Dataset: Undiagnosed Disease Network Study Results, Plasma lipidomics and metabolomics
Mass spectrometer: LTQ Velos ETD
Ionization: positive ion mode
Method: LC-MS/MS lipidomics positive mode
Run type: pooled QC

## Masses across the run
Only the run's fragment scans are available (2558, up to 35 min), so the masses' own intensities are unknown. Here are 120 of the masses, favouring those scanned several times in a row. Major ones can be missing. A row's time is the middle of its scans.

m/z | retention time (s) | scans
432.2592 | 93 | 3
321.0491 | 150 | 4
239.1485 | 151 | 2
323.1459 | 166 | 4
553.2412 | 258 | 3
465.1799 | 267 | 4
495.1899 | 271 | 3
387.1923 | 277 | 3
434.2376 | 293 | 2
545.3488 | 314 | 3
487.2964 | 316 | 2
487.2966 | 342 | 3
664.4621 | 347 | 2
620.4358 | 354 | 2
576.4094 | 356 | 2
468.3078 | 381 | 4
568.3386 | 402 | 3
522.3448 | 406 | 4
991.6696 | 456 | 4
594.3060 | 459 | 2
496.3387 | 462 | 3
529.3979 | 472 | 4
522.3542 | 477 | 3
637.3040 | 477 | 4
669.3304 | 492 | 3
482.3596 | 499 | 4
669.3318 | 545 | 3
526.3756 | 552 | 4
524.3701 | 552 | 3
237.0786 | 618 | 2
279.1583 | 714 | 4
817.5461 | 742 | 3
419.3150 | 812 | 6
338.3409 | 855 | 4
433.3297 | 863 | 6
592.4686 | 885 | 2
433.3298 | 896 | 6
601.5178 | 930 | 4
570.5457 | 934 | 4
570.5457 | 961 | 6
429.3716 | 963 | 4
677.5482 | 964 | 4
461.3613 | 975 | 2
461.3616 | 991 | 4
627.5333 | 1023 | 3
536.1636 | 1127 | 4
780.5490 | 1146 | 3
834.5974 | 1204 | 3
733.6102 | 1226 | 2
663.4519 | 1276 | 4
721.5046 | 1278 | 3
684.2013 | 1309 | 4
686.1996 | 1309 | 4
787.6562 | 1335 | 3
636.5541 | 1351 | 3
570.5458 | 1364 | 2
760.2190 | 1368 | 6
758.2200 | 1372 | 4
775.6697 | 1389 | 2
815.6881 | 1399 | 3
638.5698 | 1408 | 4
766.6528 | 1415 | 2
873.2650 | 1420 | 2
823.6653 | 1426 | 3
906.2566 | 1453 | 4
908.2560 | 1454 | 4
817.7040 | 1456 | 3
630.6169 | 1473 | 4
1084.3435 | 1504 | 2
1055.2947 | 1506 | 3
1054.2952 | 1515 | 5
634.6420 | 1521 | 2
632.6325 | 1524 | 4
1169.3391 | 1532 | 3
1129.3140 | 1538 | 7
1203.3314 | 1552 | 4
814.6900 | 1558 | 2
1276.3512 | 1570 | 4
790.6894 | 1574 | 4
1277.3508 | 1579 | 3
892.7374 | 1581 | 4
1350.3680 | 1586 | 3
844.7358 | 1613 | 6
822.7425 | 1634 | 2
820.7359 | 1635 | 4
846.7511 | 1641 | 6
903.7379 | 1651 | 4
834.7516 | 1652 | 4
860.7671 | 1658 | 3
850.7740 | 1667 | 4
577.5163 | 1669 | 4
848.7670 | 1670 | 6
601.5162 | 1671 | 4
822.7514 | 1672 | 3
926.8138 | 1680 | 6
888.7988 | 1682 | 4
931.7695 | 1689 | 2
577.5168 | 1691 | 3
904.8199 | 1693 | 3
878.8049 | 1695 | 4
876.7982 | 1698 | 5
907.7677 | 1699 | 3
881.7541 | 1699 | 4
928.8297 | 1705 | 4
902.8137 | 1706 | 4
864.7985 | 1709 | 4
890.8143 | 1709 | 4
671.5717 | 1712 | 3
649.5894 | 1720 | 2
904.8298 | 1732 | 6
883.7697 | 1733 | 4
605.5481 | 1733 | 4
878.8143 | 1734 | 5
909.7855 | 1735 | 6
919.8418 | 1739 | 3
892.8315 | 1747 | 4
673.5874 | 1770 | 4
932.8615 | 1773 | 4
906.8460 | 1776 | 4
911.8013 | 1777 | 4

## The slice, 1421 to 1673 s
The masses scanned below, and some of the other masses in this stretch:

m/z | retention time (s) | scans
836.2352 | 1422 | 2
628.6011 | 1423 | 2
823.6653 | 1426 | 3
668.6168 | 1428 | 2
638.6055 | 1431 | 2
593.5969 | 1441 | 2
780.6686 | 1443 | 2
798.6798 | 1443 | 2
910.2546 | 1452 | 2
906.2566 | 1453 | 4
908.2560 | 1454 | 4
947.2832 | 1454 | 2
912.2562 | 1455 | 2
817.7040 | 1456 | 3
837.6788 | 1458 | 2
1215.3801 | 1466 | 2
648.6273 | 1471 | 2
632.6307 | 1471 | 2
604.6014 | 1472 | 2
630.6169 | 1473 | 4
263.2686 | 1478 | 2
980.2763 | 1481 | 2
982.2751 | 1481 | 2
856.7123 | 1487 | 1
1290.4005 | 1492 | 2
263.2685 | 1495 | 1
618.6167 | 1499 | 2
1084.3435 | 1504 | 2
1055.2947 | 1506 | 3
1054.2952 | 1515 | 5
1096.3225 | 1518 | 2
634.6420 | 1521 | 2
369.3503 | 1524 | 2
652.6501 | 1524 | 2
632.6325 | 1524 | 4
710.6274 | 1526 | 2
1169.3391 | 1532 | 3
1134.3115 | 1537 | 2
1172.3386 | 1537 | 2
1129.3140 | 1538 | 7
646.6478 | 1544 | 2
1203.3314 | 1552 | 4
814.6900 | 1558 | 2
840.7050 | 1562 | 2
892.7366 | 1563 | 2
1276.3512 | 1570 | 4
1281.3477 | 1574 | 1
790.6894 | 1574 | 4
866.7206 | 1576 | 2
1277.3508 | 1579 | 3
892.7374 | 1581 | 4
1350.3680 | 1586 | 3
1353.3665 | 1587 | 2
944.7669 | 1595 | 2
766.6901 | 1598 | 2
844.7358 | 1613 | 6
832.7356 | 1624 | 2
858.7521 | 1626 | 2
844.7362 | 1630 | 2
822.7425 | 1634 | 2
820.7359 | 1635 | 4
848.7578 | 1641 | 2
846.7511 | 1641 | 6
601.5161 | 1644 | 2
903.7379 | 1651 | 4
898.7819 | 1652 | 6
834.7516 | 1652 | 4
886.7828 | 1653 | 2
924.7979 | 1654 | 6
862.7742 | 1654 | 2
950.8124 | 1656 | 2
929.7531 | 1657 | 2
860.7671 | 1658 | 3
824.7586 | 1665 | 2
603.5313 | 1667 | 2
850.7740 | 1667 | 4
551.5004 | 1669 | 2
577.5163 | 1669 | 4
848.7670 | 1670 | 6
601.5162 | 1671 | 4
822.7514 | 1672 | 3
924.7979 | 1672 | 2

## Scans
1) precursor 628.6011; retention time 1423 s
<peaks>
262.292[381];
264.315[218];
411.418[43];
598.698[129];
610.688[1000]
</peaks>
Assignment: The ion is C42H78NO2+. A better scan would help confirm this. Some main peaks are unassigned, so the spectrum may be mixed.

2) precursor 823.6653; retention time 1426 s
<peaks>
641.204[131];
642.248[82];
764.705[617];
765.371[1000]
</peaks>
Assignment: The ion is C46H93N2NaO6P+. A better scan would help confirm this. Some main peaks are unassigned, so the spectrum may be mixed.

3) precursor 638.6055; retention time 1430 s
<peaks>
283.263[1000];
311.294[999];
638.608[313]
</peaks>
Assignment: The ion is C40H80NO4+. Confidence 0.95.
Peaks: 283.263 C18H35O2+; 311.294 C20H39O2+; 638.608 C40H80NO4+ precursor

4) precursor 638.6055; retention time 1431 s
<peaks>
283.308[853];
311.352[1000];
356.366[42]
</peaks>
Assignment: Ion formula probably C40H80NO4+. A better scan would help confirm this.

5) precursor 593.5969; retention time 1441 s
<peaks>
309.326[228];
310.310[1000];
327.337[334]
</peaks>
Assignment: Likely CCCCCCCCCCCCCCCCCC(=O)NCCNC(=O)CCCCCCCCCCCCCCCCC or a close isomer (C38H76N2O2, [M+H]+). Confidence 0.75. Likely class: Fatty Acyls.
Peaks: 309.326 C20H41N2+; 310.310 C20H40NO+; 327.337 C20H43N2O+

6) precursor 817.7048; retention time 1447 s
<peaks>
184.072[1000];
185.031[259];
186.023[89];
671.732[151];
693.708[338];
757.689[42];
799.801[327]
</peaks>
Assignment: Tentatively the lipid SM 42:1;O2 (C47H95N2O6P, [M+H]+). The selected precursor is its M+2 isotope peak. Confidence 0.58.

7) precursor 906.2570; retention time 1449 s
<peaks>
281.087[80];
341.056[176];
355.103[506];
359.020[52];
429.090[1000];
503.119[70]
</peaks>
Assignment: Likely siloxane background ion. A better scan would help confirm this. Confidence 0.93.

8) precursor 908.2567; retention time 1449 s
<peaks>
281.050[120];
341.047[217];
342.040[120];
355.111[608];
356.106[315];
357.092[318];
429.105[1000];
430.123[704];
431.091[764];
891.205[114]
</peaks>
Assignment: Likely siloxane background ion. A better scan would help confirm this. Confidence 0.93.

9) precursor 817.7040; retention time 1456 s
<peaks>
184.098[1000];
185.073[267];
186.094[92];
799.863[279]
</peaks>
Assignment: Tentatively the lipid SM 42:1;O2 (C47H95N2O6P, [M+H]+). The selected precursor is its M+2 isotope peak. Confidence 0.53.

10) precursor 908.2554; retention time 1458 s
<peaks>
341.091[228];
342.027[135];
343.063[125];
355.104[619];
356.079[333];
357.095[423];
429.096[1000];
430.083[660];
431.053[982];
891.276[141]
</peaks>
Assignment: Likely siloxane background ion. A better scan would help confirm this. Confidence 0.93.

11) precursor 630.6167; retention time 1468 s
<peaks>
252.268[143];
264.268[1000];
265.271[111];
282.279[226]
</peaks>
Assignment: ceramide; Cer 18:1;O2/24:1; C42H81NO3; [M+H-H2O]+. Double-bond positions are not determined.
Peaks: 252.268 C17H34N+; 264.268 C18H34N+; 282.279 C18H36NO+

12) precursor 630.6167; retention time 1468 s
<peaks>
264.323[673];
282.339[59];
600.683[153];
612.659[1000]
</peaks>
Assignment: Ion formula probably C42H80NO2+. Another ion of the same compound would help confirm this. Some main peaks are unassigned, so the spectrum may be mixed.

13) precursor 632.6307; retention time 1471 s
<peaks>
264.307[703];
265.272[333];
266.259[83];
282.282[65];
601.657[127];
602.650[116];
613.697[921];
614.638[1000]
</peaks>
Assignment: Likely inorganic or metal-containing ion. Confidence 0.80.

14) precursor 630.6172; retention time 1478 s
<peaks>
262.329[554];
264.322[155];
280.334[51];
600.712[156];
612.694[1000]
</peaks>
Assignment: Ion formula probably C42H80NO2+. A better scan would help confirm this. Some main peaks are unassigned, so the spectrum may be mixed.

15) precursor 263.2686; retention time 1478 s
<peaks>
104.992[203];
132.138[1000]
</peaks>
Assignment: Ion formula probably C14H35N2O2+. Confidence 0.74.
Peaks: 132.138 C7H18NO+

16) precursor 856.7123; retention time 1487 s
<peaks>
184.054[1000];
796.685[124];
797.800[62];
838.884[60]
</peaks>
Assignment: Ion formula probably C50H99NO7P+. A better scan would help confirm this. Some main peaks are unassigned, so the spectrum may be mixed.

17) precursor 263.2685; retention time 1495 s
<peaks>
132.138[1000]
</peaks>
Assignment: Ion formula probably C14H35N2O2+. Confidence 0.74.
Peaks: 132.138 C7H18NO+

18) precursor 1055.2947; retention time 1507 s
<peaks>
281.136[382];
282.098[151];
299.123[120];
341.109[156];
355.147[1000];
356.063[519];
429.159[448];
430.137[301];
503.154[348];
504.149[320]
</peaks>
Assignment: Likely siloxane background ion. A better scan would help confirm this. Confidence 0.93.

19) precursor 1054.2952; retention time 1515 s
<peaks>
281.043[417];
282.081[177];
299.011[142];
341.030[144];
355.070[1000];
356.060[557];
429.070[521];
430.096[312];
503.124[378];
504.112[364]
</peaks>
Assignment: Likely siloxane background ion. A better scan would help confirm this. Confidence 0.93.

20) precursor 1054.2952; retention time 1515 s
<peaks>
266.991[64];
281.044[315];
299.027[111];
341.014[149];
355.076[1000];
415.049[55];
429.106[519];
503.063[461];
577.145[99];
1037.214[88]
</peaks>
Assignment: Likely siloxane background ion. A better scan would help confirm this. Confidence 0.93.

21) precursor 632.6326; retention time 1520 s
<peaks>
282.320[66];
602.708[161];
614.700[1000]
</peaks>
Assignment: Ion formula probably C42H82NO2+. A better scan would help confirm this. Some main peaks are unassigned, so the spectrum may be mixed.

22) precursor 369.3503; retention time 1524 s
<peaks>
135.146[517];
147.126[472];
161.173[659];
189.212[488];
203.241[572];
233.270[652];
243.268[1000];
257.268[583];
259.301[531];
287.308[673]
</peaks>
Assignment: The ion is C27H45+. A better scan would help confirm this. Some main peaks are unassigned, so the spectrum may be mixed.

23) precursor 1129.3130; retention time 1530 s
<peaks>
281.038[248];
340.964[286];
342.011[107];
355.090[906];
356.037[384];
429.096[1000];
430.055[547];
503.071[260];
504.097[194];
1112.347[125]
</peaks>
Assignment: Likely siloxane background ion. A better scan would help confirm this. Confidence 0.93.

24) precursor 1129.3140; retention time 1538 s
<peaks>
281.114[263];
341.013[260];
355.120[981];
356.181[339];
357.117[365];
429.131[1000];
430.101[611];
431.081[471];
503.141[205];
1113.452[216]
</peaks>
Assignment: Likely siloxane background ion. A better scan would help confirm this. Confidence 0.93.

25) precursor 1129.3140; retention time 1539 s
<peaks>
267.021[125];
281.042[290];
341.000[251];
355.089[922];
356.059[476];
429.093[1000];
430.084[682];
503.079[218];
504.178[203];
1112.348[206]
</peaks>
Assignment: Likely siloxane background ion. A better scan would help confirm this. Confidence 0.93.

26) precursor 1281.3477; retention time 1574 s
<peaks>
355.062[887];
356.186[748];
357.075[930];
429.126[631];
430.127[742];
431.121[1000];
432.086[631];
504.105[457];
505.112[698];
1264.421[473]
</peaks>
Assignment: Likely siloxane background ion. A better scan would help confirm this. Confidence 0.93.

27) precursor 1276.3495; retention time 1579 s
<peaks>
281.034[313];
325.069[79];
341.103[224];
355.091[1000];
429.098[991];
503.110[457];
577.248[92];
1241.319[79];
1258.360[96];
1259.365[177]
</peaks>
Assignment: Likely siloxane background ion. A better scan would help confirm this. Confidence 0.93.

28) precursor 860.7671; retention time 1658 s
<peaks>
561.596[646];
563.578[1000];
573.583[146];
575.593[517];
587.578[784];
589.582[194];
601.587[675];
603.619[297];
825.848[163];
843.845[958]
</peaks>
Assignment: Ion formula probably C54H102NO6+. A better scan would help confirm this.

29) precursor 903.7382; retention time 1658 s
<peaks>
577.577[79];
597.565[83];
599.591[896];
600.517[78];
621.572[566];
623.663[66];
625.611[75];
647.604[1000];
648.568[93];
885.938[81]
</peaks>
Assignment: The ion is C57H100NaO6+. A better scan would help confirm this.

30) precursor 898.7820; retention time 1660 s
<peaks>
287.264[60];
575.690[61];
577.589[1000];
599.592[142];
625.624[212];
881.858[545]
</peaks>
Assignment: Ion formula probably C57H104NO6+. Confidence 0.70.
Peaks: 577.589 C39H77O2+

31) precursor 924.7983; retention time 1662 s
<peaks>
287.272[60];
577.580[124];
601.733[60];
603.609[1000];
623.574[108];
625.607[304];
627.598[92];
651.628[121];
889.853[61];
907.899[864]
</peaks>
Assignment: Ion formula probably C59H106NO6+.

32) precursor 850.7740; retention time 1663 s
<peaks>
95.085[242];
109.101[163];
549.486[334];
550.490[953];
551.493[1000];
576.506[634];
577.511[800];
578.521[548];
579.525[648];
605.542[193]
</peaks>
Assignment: The ion is C53H102NO6+. The selected precursor is its M+2 isotope peak.

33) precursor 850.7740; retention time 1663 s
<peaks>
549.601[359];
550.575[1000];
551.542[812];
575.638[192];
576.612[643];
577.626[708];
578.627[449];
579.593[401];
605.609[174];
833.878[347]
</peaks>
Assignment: Ion formula probably C53H102NO6+. The selected precursor is its M+2 isotope peak.

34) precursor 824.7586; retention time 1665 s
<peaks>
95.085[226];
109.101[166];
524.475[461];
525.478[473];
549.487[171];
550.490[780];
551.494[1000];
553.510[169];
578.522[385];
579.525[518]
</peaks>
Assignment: Ion formula probably C51H100NO6+. The selected precursor is its M+2 isotope peak.

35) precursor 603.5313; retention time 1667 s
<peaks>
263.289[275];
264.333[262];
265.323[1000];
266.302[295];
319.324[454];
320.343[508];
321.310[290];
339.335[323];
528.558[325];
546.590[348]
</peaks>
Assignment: Ion formula probably C39H71O4+. A better scan would help confirm this.

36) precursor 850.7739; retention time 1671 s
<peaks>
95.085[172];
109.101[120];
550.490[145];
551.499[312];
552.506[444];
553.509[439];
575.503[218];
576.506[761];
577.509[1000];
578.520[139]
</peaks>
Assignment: The ion is C53H102NO6+. The selected precursor is its M+2 isotope peak.

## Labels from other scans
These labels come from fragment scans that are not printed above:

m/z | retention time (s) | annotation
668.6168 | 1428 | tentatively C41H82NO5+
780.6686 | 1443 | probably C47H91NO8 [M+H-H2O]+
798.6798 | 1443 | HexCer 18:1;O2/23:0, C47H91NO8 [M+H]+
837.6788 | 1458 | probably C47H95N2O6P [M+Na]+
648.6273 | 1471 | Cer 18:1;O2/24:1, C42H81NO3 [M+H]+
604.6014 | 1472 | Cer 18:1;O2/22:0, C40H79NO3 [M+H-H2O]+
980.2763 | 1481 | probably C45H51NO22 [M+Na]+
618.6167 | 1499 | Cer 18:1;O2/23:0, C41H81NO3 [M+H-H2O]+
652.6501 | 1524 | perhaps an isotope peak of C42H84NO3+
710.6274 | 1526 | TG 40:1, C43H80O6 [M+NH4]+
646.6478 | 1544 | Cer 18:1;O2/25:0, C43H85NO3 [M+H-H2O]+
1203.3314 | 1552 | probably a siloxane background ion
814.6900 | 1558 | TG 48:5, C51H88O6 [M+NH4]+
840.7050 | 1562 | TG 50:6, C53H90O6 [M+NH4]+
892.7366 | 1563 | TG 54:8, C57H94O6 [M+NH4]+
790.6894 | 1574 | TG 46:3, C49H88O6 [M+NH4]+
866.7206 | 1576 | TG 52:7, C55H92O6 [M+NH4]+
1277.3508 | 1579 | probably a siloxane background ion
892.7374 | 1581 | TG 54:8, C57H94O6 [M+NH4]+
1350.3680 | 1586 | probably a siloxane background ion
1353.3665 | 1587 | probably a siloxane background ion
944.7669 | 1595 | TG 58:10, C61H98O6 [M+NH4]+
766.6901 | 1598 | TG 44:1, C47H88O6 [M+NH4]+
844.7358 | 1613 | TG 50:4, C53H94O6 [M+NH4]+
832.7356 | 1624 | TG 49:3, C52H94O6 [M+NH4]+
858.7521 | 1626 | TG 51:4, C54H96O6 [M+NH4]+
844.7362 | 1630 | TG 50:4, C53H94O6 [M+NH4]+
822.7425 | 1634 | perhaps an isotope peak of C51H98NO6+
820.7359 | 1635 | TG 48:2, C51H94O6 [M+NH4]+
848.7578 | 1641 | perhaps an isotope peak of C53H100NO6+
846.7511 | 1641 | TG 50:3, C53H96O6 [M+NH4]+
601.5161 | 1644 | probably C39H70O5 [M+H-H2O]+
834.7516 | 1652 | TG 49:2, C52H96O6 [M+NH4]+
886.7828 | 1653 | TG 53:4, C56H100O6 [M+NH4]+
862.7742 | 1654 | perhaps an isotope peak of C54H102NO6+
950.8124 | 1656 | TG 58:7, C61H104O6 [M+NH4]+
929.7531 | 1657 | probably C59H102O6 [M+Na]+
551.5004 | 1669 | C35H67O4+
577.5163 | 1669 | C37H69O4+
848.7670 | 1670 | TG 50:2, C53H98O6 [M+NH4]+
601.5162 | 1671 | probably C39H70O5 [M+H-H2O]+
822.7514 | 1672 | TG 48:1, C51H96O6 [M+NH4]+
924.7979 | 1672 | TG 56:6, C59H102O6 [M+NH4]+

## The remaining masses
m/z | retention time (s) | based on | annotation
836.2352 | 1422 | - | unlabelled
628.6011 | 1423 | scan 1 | probably C42H78NO2+ (the spectrum may be mixed)
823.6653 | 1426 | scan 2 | probably C46H93N2NaO6P+ (the spectrum may be mixed)
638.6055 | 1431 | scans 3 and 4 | C40H80NO4+
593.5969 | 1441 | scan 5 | likely CCCCCCCCCCCCCCCCCC(=O)NCCNC(=O)CCCCCCCCCCCCCCCCC or an isomer, C38H76N2O2 [M+H]+, usually a lab contaminant
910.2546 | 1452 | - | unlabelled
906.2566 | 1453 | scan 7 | probably a siloxane background ion
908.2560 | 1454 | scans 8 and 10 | probably a siloxane background ion
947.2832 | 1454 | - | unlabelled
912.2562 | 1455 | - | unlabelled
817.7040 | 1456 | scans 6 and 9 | perhaps an isotope peak of C47H96N2O6P+
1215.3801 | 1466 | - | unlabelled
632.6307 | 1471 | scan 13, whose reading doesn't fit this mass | unlabelled
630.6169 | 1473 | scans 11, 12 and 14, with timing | probably [M+H-H2O]+ of the molecule that gives 648.6273 (Cer 18:1;O2/24:1)
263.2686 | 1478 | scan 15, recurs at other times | tentatively C14H35N2O2+ (perhaps background, or a peak's tail)
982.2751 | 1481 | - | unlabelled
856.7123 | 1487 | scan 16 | tentatively C50H99NO7P+ (the spectrum may be mixed)
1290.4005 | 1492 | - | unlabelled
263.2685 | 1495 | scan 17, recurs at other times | tentatively C14H35N2O2+ (perhaps background, or a peak's tail)
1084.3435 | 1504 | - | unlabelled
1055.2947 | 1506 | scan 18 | probably a siloxane background ion
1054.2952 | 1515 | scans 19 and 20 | probably a siloxane background ion
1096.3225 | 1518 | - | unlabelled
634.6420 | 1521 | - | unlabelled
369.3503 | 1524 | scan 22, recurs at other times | probably C27H45+ (the spectrum may be mixed) (perhaps background, or a peak's tail)
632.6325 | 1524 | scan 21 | tentatively C42H82NO2+ (the spectrum may be mixed)
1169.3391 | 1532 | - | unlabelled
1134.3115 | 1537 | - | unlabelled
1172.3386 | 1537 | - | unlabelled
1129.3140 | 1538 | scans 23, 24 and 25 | probably a siloxane background ion
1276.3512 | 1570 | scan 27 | probably a siloxane background ion
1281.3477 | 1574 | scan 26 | probably a siloxane background ion
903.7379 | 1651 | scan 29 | probably C57H100NaO6+
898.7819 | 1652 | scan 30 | tentatively C57H104NO6+
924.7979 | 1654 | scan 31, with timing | probably [M+NH4]+ of the molecule that gives 929.7531 (C59H102O6)
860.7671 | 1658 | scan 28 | tentatively C54H102NO6+
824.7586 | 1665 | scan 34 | perhaps an isotope peak of C51H100NO6+
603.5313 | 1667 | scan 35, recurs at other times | tentatively C39H71O4+ (perhaps background, or a peak's tail)
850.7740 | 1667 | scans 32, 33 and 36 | perhaps an isotope peak of C53H102NO6+

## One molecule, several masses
- At 1471 s, 2 masses probably come from one molecule, Cer 18:1;O2/24:1 (C42H81NO3): 648.6273 [M+H]+ and 630.6169 [M+H-H2O]+.
- At 1657 s, 2 masses probably come from one molecule, C59H102O6: 929.7531 [M+Na]+ and 924.7979 [M+NH4]+.